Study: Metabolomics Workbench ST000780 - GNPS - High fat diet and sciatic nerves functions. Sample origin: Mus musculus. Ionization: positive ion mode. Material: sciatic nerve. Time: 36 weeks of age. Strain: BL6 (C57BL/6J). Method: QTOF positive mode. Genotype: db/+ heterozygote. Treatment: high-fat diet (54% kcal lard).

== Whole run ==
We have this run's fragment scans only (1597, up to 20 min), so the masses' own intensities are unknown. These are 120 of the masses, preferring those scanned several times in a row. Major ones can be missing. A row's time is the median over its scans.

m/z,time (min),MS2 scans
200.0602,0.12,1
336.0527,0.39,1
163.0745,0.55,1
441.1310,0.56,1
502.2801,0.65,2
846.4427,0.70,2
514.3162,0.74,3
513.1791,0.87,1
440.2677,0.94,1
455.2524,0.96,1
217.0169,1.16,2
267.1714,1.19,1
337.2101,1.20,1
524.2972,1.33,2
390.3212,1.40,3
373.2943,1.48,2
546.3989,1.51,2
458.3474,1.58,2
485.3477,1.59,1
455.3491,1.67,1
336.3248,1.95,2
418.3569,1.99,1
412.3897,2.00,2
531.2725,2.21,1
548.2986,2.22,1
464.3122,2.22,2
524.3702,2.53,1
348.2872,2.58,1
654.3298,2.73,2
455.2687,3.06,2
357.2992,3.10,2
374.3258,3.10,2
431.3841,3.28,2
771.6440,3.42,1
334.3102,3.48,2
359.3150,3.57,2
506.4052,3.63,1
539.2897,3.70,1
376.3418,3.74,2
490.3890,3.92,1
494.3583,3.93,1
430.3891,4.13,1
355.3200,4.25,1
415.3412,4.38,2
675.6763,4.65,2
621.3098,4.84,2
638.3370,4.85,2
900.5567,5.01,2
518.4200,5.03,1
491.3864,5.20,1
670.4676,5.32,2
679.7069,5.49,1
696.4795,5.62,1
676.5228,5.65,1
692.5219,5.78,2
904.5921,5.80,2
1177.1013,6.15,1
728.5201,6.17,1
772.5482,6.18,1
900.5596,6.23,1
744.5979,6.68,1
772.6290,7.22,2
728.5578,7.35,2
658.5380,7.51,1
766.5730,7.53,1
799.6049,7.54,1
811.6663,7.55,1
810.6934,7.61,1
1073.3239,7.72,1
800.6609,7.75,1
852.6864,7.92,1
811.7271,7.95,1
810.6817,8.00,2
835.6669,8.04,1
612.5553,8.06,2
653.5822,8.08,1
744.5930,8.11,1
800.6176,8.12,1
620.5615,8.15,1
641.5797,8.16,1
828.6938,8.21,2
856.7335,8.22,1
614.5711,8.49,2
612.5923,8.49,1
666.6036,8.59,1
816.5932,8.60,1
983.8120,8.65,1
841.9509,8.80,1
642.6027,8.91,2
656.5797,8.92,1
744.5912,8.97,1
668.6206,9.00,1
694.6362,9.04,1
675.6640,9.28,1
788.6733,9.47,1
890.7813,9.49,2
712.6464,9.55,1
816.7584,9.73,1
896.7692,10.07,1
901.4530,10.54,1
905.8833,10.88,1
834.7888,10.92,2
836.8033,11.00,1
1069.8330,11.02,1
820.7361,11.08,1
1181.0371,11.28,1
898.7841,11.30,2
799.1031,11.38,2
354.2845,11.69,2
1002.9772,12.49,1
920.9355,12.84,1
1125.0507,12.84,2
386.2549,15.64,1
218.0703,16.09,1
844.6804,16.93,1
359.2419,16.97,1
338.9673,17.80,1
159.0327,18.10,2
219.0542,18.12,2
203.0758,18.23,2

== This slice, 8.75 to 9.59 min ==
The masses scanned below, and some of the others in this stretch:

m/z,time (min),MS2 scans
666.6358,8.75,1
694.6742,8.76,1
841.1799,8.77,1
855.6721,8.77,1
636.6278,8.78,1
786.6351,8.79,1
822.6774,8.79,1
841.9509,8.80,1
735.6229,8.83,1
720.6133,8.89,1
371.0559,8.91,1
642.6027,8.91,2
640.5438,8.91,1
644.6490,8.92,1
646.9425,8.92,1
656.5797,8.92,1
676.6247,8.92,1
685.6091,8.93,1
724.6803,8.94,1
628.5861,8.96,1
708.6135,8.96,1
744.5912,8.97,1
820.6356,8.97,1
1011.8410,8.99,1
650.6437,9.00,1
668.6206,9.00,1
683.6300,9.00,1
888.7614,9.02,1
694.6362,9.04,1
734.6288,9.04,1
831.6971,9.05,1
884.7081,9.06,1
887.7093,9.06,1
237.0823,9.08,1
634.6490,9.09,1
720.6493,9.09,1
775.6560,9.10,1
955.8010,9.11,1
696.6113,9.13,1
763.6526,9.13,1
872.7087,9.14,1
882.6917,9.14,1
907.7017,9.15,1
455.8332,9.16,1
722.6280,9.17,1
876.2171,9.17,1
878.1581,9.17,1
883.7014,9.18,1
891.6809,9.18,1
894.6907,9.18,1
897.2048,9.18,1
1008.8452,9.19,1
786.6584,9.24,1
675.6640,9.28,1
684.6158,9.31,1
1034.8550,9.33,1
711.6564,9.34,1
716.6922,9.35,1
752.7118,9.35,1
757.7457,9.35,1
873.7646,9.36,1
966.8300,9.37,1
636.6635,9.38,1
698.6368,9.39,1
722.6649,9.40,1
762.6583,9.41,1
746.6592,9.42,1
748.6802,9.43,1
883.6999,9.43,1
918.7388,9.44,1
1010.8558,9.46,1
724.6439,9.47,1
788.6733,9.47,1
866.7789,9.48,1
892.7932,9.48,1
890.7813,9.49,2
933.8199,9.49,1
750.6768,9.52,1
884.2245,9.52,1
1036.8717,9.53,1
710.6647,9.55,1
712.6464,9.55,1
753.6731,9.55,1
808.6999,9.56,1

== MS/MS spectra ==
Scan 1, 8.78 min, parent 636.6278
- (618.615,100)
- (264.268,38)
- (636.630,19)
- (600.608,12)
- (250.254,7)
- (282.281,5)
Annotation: Fragments are those of a ceramide. Mass fits Cer 18:1;O2/23:0, C41H81NO3, as [M+H]+.
Fragment ions:
250.254: C17H32N+
264.268: C18H34N+
282.281: C18H36NO+
600.608: C41H78NO+ (loss of 2 H2O)
636.630: C41H82NO3+ precursor

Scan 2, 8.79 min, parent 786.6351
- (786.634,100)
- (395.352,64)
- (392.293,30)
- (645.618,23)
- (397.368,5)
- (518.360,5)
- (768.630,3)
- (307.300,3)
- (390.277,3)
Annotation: Likely formula C45H88NO7P ([M+H]+, ion C45H89NO7P+). Likely class: Glycerophospholipids.
Fragment ions:
307.300: C21H39O+
390.277: C20H41NO4P+
392.293: C20H43NO4P+
395.352: C25H47O3+
397.368: C25H49O3+
518.360: C27H53NO6P+
645.618: C43H81O3+
768.630: C45H87NO6P+ (loss of H2O)
786.634: C45H89NO7P+ precursor

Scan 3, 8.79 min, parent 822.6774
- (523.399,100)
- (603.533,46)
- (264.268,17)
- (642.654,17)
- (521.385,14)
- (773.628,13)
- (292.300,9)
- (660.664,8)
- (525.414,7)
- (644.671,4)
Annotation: Likely formula C49H88O8 ([M+NH4]+, ion C49H92NO8+). Likely class: Glycerolipids.
Ranked candidates for C49H88O8 [M+NH4]+:
CCCCCCCCC=CCCCCCCCC(=O)OCC(COC(=O)CCCCCCCC=CCCCCCCCC)OC(=O)CCCCCCCC(=O)OC (in silico): 0.07
CCCCCCCCC=CCCCCCCCC(=O)OCC(COC(=O)CCCCCCCC(=O)OC)OC(=O)CCCCCCCC=CCCCCCCCC (in silico): 0.06
none of these: 0.87
Fragment ions:
264.268: C18H34N+
292.300: C20H38N+
521.385: C31H53O6+
523.399: C31H55O6+
525.414: C31H57O6+
603.533: C39H71O4+
642.654: C44H84NO+
644.671: C44H86NO+
660.664: C44H86NO2+
773.628: C48H85O7+

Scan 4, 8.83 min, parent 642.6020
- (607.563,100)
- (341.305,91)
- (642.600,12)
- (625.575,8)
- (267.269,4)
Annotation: [M+NH4]+ of DG 18:0_18:0, C39H76O5 (rule-based lipid annotation).
Fragment ions:
267.269: C18H35O+
341.305: C21H41O3+
625.575: C39H77O5+ (loss of NH3)
642.600: C39H80NO5+ precursor

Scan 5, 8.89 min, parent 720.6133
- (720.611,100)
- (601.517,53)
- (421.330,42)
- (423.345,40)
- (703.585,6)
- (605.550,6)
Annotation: Likely formula C44H78O6 ([M+NH4]+, ion C44H82NO6+). Likely class: Glycerolipids.
Fragment ions:
421.330: C26H45O4+
423.345: C26H47O4+
601.517: C39H69O4+
605.550: C39H73O4+
703.585: C44H79O6+ (loss of NH3)
720.611: C44H82NO6+ precursor

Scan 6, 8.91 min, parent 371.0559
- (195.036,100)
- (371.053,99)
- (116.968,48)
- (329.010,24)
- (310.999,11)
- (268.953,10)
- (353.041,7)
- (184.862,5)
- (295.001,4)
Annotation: Reads as metal adduct ion. This scan alone may not settle the call.

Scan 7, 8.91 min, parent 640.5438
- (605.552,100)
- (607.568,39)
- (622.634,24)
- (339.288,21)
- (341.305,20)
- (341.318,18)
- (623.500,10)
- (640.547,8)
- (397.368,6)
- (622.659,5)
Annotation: Reads as inorganic or metal-containing ion.

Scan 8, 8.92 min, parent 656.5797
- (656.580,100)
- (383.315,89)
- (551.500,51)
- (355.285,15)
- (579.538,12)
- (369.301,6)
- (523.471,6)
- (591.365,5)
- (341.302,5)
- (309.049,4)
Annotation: [M+NH4]+ of TG 36:0, C39H74O6 (rule-based lipid annotation). Sum composition; the individual chains are not resolved.
Fragment ions:
355.285: C21H39O4+
369.301: C22H41O4+
383.315: C23H43O4+
523.471: C33H63O4+
579.538: C37H71O4+ (loss of C2H7NO2)
656.580: C39H78NO6+ precursor

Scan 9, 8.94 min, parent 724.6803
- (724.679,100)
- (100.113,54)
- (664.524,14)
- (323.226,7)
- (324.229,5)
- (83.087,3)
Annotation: Small ions: 100.113 C6H14N+, 83.087 C6H11+. Candidate ion formulas, none certain: C45H90NO5+, score 0.70.

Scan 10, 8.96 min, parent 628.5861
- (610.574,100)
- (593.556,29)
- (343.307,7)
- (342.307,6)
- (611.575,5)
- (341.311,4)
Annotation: Ion formula probably C38H78NO5+. This scan alone may not settle the call.

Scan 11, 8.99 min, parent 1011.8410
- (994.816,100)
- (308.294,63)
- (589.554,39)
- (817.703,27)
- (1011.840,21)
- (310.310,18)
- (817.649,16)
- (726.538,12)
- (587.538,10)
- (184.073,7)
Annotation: Likely formula C59H112NO8P ([M+NH4]+, ion C59H116N2O8P+).
Ranked candidates for C59H112NO8P [M+NH4]+:
CCCCCC=CCC=CCCCCCCCC(=O)OC(COCCCCCCCCCCCCCCCCCC)COP(=O)(O)OCCNC(=O)CCCCCCCC=CCCCCCCCC: 0.27
none of these: 0.73
Fragment ions:
308.294: C20H38NO+
310.310: C20H40NO+
817.649: C45H90N2O8P+
1011.840: C59H116N2O8P+ precursor

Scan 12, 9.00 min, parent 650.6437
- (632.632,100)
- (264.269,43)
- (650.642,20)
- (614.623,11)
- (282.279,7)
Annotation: ceramide; Cer 18:1;O2/24:0; C42H83NO3; [M+H]+.
Fragment ions:
264.269: C18H34N+
282.279: C18H36NO+
614.623: C42H80NO+ (loss of 2 H2O)
632.632: C42H82NO2+ (loss of H2O)
650.642: C42H84NO3+ precursor

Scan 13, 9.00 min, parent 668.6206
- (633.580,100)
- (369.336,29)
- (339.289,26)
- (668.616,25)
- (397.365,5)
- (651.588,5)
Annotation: Fragments are those of a diacylglycerol. Mass fits DG 18:1_20:0, C41H78O5, as [M+NH4]+.
Fragment ions:
339.289: C21H39O3+
369.336: C23H45O3+
633.580: C41H77O4+ (loss of H2O + NH3)
668.616: C41H82NO5+ precursor

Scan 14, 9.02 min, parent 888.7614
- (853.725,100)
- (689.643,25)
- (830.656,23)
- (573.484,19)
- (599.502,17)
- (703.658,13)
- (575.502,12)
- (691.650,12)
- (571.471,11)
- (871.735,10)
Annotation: Likely formula C55H98O7 ([M+NH4]+, ion C55H102NO7+). Likely class: Glycerolipids.
Fragment ions:
571.471: C37H63O4+
575.502: C37H67O4+
599.502: C39H67O4+
689.643: C45H85O4+
703.658: C46H87O4+
853.725: C55H97O6+ (loss of H2O + NH3)

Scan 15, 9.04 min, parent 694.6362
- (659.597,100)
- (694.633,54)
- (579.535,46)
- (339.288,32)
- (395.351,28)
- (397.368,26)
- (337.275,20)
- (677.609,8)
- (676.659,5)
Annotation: Fragments are those of a diacylglycerol. Mass fits DG 40:2, C43H80O5, as [M+NH4]+.
Fragment ions:
337.275: C21H37O3+
395.351: C25H47O3+
397.368: C25H49O3+
579.535: C37H71O4+
659.597: C43H79O4+ (loss of H2O + NH3)
677.609: C43H81O5+ (loss of NH3)
694.633: C43H84NO5+ precursor

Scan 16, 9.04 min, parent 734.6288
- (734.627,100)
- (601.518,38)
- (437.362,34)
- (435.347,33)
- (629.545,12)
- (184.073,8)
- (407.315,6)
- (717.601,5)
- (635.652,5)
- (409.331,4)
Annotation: Lipid: TG 42:3 (C45H80O6, [M+NH4]+).
Fragment ions:
407.315: C25H43O4+
409.331: C25H45O4+
435.347: C27H47O4+
437.362: C27H49O4+
601.518: C39H69O4+
717.601: C45H81O6+ (loss of NH3)
734.627: C45H84NO6+ precursor

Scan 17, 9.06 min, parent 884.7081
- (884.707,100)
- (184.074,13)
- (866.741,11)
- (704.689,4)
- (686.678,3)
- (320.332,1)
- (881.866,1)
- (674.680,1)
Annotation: Ion formula probably C51H99NO8P+.
Fragment ions:
184.074: C5H15NO4P+
320.332: C22H42N+
674.680: C45H88NO2+
884.707: C51H99NO8P+ precursor

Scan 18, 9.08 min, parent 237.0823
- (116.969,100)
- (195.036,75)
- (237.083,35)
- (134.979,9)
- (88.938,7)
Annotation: Reads as inorganic or metal-containing ion.

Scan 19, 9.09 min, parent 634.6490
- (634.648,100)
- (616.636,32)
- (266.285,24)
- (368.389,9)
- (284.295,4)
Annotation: Composition C42H84NO2+; not identified further.
Fragment ions:
266.285: C18H36N+
284.295: C18H38NO+
368.389: C24H50NO+
634.648: C42H84NO2+ precursor

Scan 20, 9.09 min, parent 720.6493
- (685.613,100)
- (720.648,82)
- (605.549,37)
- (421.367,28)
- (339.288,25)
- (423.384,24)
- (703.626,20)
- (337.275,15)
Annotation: [M+NH4]+ of DG 42:3, C45H82O5 (rule-based lipid annotation). Only the total of carbons and double bonds is known.
Fragment ions:
337.275: C21H37O3+
339.288: C21H39O3+
421.367: C27H49O3+
423.384: C27H51O3+
605.549: C39H73O4+
685.613: C45H81O4+ (loss of H2O + NH3)
703.626: C45H83O5+ (loss of NH3)
720.648: C45H86NO5+ precursor

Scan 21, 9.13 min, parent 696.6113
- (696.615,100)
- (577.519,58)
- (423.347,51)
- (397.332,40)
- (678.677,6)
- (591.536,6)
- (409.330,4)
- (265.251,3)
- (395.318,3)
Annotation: Likely formula C42H78O6 ([M+NH4]+, ion C42H82NO6+). Likely class: Glycerolipids.
Fragment ions:
395.318: C24H43O4+
397.332: C24H45O4+
409.330: C25H45O4+
423.347: C26H47O4+
577.519: C37H69O4+
591.536: C38H71O4+
696.615: C42H82NO6+ precursor

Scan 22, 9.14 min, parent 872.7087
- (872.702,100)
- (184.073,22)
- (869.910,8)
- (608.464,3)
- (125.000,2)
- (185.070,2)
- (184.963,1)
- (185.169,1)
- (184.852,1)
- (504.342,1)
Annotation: Lipid: PC 42:1 (C50H98NO8P, [M+H]+).
Fragment ions:
125.000: C2H6O4P+
184.073: C5H15NO4P+
608.464: C32H67NO7P+
872.702: C50H99NO8P+ precursor

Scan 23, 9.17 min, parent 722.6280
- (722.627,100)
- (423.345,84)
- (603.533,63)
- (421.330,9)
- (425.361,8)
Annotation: Composition C44H84NO6+; not identified further.

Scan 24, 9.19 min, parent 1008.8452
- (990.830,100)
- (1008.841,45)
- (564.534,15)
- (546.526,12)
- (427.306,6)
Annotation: Likely formula C60H113NO10 ([M+H]+, ion C60H114NO10+). Likely class: Sphingolipids.
Ranked candidates for C60H113NO10 [M+H]+:
CCCCCCC=CCCCCCCCCCC(=O)OC1C(OCC(NC(=O)C(O)CCCCCCCCCCCCCCCC)C(O)C=CCCCCCCCCCCCCC)OC(CO)C(O)C1O: 0.50
none of these: 0.50
Fragment ions:
427.306: C24H43O6+
564.534: C36H70NO3+
990.830: C60H112NO9+ (loss of H2O)
1008.841: C60H114NO10+ precursor

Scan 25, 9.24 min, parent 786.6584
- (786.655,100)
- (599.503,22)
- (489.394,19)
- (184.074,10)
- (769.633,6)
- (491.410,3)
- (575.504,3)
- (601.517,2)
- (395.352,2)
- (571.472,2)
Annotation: Level 3: TG 46:5 | C49H84O6 | [M+NH4]+.
Fragment ions:
395.352: C25H47O3+
489.394: C31H53O4+
491.410: C31H55O4+
571.472: C37H63O4+
575.504: C37H67O4+
599.503: C39H67O4+
601.517: C39H69O4+
769.633: C49H85O6+ (loss of NH3)
786.655: C49H88NO6+ precursor

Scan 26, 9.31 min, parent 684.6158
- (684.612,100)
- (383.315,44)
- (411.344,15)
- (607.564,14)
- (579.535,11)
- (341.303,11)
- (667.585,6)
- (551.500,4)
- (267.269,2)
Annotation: Level 3: TG 38:0 | C41H78O6 | [M+NH4]+.
Fragment ions:
267.269: C18H35O+
383.315: C23H43O4+
579.535: C37H71O4+
607.564: C39H75O4+ (loss of C2H7NO2)
667.585: C41H79O6+ (loss of NH3)
684.612: C41H82NO6+ precursor

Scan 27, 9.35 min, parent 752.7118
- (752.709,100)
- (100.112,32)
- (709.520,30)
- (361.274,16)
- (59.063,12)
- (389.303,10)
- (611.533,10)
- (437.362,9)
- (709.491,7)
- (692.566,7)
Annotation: Ion formula probably C47H94NO5+.

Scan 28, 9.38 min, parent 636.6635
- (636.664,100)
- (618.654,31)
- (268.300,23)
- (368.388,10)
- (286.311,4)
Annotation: [M+H]+ of C42H85NO2; a weak lead is N-[(2S,3R)-3-hydroxyoctadecan-2-yl]tetracosanamide, CCCCCCCCCCCCCCCCCCCCCCCC(=O)NC(C)C(O)CCCCCCCCCCCCCCC or something close to it.
Fragment ions:
268.300: C18H38N+
286.311: C18H40NO+
368.388: C24H50NO+
618.654: C42H84NO+ (loss of H2O)
636.664: C42H86NO2+ precursor

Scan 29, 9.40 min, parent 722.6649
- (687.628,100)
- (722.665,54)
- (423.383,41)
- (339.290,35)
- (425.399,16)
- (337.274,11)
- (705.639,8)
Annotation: Level 3: DG 42:2 | C45H84O5 | [M+NH4]+. Only the total of carbons and double bonds is known.
Fragment ions:
337.274: C21H37O3+
339.290: C21H39O3+
423.383: C27H51O3+
425.399: C27H53O3+
687.628: C45H83O4+ (loss of H2O + NH3)
705.639: C45H85O5+ (loss of NH3)
722.665: C45H88NO5+ precursor

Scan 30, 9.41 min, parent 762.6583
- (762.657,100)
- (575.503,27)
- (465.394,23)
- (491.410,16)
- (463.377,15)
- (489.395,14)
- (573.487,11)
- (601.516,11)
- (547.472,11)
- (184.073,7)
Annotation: Level 3: TG 44:3 | C47H84O6 | [M+NH4]+.
Fragment ions:
463.377: C29H51O4+
465.394: C29H53O4+
489.395: C31H53O4+
491.410: C31H55O4+
547.472: C35H63O4+
573.487: C37H65O4+
575.503: C37H67O4+
762.657: C47H88NO6+ precursor

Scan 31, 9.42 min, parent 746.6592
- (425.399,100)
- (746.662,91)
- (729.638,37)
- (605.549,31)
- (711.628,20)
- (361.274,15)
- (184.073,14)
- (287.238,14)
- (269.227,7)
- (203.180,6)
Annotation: Likely formula C47H84O5 ([M+NH4]+, ion C47H88NO5+). Likely class: Glycerolipids.
Fragment ions:
203.180: C15H23+
269.227: C20H29+
287.238: C20H31O+
361.274: C23H37O3+
425.399: C27H53O3+
605.549: C39H73O4+
711.628: C47H83O4+ (loss of H2O + NH3)
729.638: C47H85O5+ (loss of NH3)
746.662: C47H88NO5+ precursor

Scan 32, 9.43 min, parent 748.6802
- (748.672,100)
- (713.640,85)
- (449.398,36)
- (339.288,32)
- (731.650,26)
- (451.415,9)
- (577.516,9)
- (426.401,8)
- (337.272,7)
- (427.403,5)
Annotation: The fragments point to diacylglycerol: DG 18:1_26:2, C47H86O5, [M+NH4]+.
Fragment ions:
339.288: C21H39O3+
449.398: C29H53O3+
451.415: C29H55O3+

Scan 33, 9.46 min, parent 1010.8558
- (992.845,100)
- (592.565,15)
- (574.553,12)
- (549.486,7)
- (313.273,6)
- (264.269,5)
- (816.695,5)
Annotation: Likely formula C60H115NO10 ([M+H]+, ion C60H116NO10+). Likely class: Sphingolipids.
Ranked candidates for C60H115NO10 [M+H]+:
CCCCCCCCCCCCCC=CC(O)C(COC1OC(CO)C(O)C(O)C1OC(=O)CCCCCCCCCCCCCCC)NC(=O)C(O)CCCCCCCCCCCCCCCCCC: 0.27
CCCCCCCCCCCC=CC(O)C(COC1OC(CO)C(O)C(O)C1OC(=O)CCCCCCCCCCCCCCC)NC(=O)C(O)CCCCCCCCCCCCCCCCCCCC: 0.03
none of these: 0.70
Fragment ions:
264.269: C18H34N+
313.273: C19H37O3+
592.565: C38H74NO3+
816.695: C47H94NO9+
992.845: C60H114NO9+ (loss of H2O)

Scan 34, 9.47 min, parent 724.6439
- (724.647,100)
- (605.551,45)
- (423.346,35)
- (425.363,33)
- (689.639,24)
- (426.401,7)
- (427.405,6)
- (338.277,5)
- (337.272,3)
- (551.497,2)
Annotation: Likely formula C44H82O6 ([M+NH4]+, ion C44H86NO6+). Likely class: Glycerolipids.
Fragment ions:
423.346: C26H47O4+
425.363: C26H49O4+
605.551: C39H73O4+
724.647: C44H86NO6+ precursor

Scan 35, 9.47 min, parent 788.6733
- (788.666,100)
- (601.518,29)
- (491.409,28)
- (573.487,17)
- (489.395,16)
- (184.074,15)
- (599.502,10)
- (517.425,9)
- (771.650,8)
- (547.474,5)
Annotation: Level 3: TG 46:4 | C49H86O6 | [M+NH4]+.
Fragment ions:
489.395: C31H53O4+
491.409: C31H55O4+
517.425: C33H57O4+
547.474: C35H63O4+
573.487: C37H65O4+
599.502: C39H67O4+
601.518: C39H69O4+
771.650: C49H87O6+ (loss of NH3)

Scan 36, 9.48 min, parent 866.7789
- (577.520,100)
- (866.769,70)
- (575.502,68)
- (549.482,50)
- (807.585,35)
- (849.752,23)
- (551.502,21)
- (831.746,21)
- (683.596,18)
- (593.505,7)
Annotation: Composition C53H104NO7+; not identified further. This scan alone may not settle the call.

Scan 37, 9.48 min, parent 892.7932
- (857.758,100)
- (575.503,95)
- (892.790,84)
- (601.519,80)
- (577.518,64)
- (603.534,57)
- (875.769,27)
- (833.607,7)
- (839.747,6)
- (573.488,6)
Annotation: Precursor loses NH3 to 875.769, H2O + NH3 to 857.758.

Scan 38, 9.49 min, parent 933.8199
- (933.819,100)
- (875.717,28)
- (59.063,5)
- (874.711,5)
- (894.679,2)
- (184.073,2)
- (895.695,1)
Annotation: Composition C57H109N2O7+; not identified further. Another ion of the same compound would help confirm this.

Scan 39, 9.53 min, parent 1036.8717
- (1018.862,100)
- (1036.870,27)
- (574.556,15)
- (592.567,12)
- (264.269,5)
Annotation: Likely formula C62H117NO10 ([M+H]+, ion C62H118NO10+). Likely class: Sphingolipids.
Fragment ions:
264.269: C18H34N+
574.556: C38H72NO2+
592.567: C38H74NO3+
1018.862: C62H116NO9+ (loss of H2O)
1036.870: C62H118NO10+ precursor

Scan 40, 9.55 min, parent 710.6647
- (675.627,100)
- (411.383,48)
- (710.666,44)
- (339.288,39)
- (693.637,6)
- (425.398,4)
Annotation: DG 18:1_23:0, C44H84O5, [M+NH4]+; diacylglycerol by its class-specific fragments.
Fragment ions:
339.288: C21H39O3+
411.383: C26H51O3+
425.398: C27H53O3+
675.627: C44H83O4+ (loss of H2O + NH3)
693.637: C44H85O5+ (loss of NH3)
710.666: C44H88NO5+ precursor

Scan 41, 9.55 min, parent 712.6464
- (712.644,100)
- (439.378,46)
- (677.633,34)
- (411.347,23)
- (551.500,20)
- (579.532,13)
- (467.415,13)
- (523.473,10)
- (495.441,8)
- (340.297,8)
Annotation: Composition C43H86NO6+; not identified further. Likely class: Glycerolipids.
Fragment ions:
411.347: C25H47O4+
439.378: C27H51O4+
495.441: C31H59O4+
523.473: C33H63O4+
712.644: C43H86NO6+ precursor

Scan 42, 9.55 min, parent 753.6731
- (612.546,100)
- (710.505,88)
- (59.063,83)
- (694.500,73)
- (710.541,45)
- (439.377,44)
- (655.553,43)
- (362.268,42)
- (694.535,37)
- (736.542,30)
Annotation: Ion formula probably C45H89N2O6+. Another ion of the same compound would help confirm this.

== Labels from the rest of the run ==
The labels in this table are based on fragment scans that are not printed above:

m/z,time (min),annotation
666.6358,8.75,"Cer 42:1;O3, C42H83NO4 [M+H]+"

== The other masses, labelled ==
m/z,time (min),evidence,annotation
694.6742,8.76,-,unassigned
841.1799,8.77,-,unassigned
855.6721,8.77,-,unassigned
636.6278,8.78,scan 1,"Cer 18:1;O2/23:0, C41H81NO3 [M+H]+"
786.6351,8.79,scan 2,probably C45H88NO7P [M+H]+
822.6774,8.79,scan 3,probably C49H88O8 [M+NH4]+
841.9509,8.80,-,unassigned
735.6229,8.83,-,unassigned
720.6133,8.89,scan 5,probably C44H78O6 [M+NH4]+
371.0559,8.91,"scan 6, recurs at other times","probably a metal adduct ion (perhaps background, or a peak's tail)"
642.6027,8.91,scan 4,"DG 18:0_18:0, C39H76O5 [M+NH4]+"
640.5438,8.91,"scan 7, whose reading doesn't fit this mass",unassigned
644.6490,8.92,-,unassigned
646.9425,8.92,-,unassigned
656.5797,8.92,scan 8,"TG 36:0, C39H74O6 [M+NH4]+"
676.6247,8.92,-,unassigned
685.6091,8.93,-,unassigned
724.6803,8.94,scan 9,unassigned
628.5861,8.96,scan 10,tentatively C38H78NO5+
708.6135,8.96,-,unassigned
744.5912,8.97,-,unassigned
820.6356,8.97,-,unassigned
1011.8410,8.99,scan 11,probably C59H112NO8P [M+NH4]+
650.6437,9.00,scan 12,"Cer 18:1;O2/24:0, C42H83NO3 [M+H]+"
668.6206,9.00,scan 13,"DG 18:1_20:0, C41H78O5 [M+NH4]+"
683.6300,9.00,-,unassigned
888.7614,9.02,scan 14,probably C55H98O7 [M+NH4]+
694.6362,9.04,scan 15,"DG 40:2, C43H80O5 [M+NH4]+"
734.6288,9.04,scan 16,"TG 42:3, C45H80O6 [M+NH4]+"
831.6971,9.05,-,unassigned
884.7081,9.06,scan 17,tentatively C51H99NO8P+
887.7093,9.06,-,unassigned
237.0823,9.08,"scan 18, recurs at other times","probably an inorganic or metal-containing ion (perhaps background, or a peak's tail)"
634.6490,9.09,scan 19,C42H84NO2+
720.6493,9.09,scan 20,"DG 42:3, C45H82O5 [M+NH4]+"
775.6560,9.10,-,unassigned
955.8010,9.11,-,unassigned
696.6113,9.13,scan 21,probably C42H78O6 [M+NH4]+
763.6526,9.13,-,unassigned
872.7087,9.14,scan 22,"PC 42:1, C50H98NO8P [M+H]+"
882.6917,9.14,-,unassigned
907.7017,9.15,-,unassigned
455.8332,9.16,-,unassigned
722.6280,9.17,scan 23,probably C44H84NO6+
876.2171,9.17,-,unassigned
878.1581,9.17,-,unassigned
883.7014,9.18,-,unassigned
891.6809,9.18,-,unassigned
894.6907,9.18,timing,probably [M+Na]+ of the molecule that gives 872.7087 (PC 42:1)
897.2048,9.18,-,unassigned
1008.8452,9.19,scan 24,probably C60H113NO10 [M+H]+
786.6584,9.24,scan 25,"TG 46:5, C49H84O6 [M+NH4]+"
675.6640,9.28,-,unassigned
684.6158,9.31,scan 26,"TG 38:0, C41H78O6 [M+NH4]+"
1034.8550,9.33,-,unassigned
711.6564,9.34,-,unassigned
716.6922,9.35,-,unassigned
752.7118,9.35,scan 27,tentatively C47H94NO5+
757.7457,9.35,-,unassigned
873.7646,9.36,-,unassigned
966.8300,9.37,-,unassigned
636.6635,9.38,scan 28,"tentatively N-[(2S,3R)-3-hydroxyoctadecan-2-yl]tetracosanamide or an isomer, C42H85NO2 [M+H]+"
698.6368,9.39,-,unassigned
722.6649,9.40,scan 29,"DG 42:2, C45H84O5 [M+NH4]+"
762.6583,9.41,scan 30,"TG 44:3, C47H84O6 [M+NH4]+"
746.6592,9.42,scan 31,probably C47H84O5 [M+NH4]+
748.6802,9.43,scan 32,"DG 18:1_26:2, C47H86O5 [M+NH4]+"
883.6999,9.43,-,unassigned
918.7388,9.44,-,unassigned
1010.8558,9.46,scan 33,probably C60H115NO10 [M+H]+
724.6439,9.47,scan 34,probably C44H82O6 [M+NH4]+
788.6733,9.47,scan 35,"TG 46:4, C49H86O6 [M+NH4]+"
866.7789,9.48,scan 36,probably C53H104NO7+
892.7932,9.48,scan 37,unassigned
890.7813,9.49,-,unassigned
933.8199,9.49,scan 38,probably C57H109N2O7+
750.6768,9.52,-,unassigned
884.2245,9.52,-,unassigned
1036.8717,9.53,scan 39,probably C62H117NO10 [M+H]+
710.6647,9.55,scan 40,"DG 18:1_23:0, C44H84O5 [M+NH4]+"
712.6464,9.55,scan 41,C43H86NO6+
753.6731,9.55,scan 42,tentatively C45H89N2O6+
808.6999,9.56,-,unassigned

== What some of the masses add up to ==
- At 9.14 min, 2 masses probably come from one molecule, PC 42:1 (C50H98NO8P): 872.7087 [M+H]+ and 894.6907 [M+Na]+.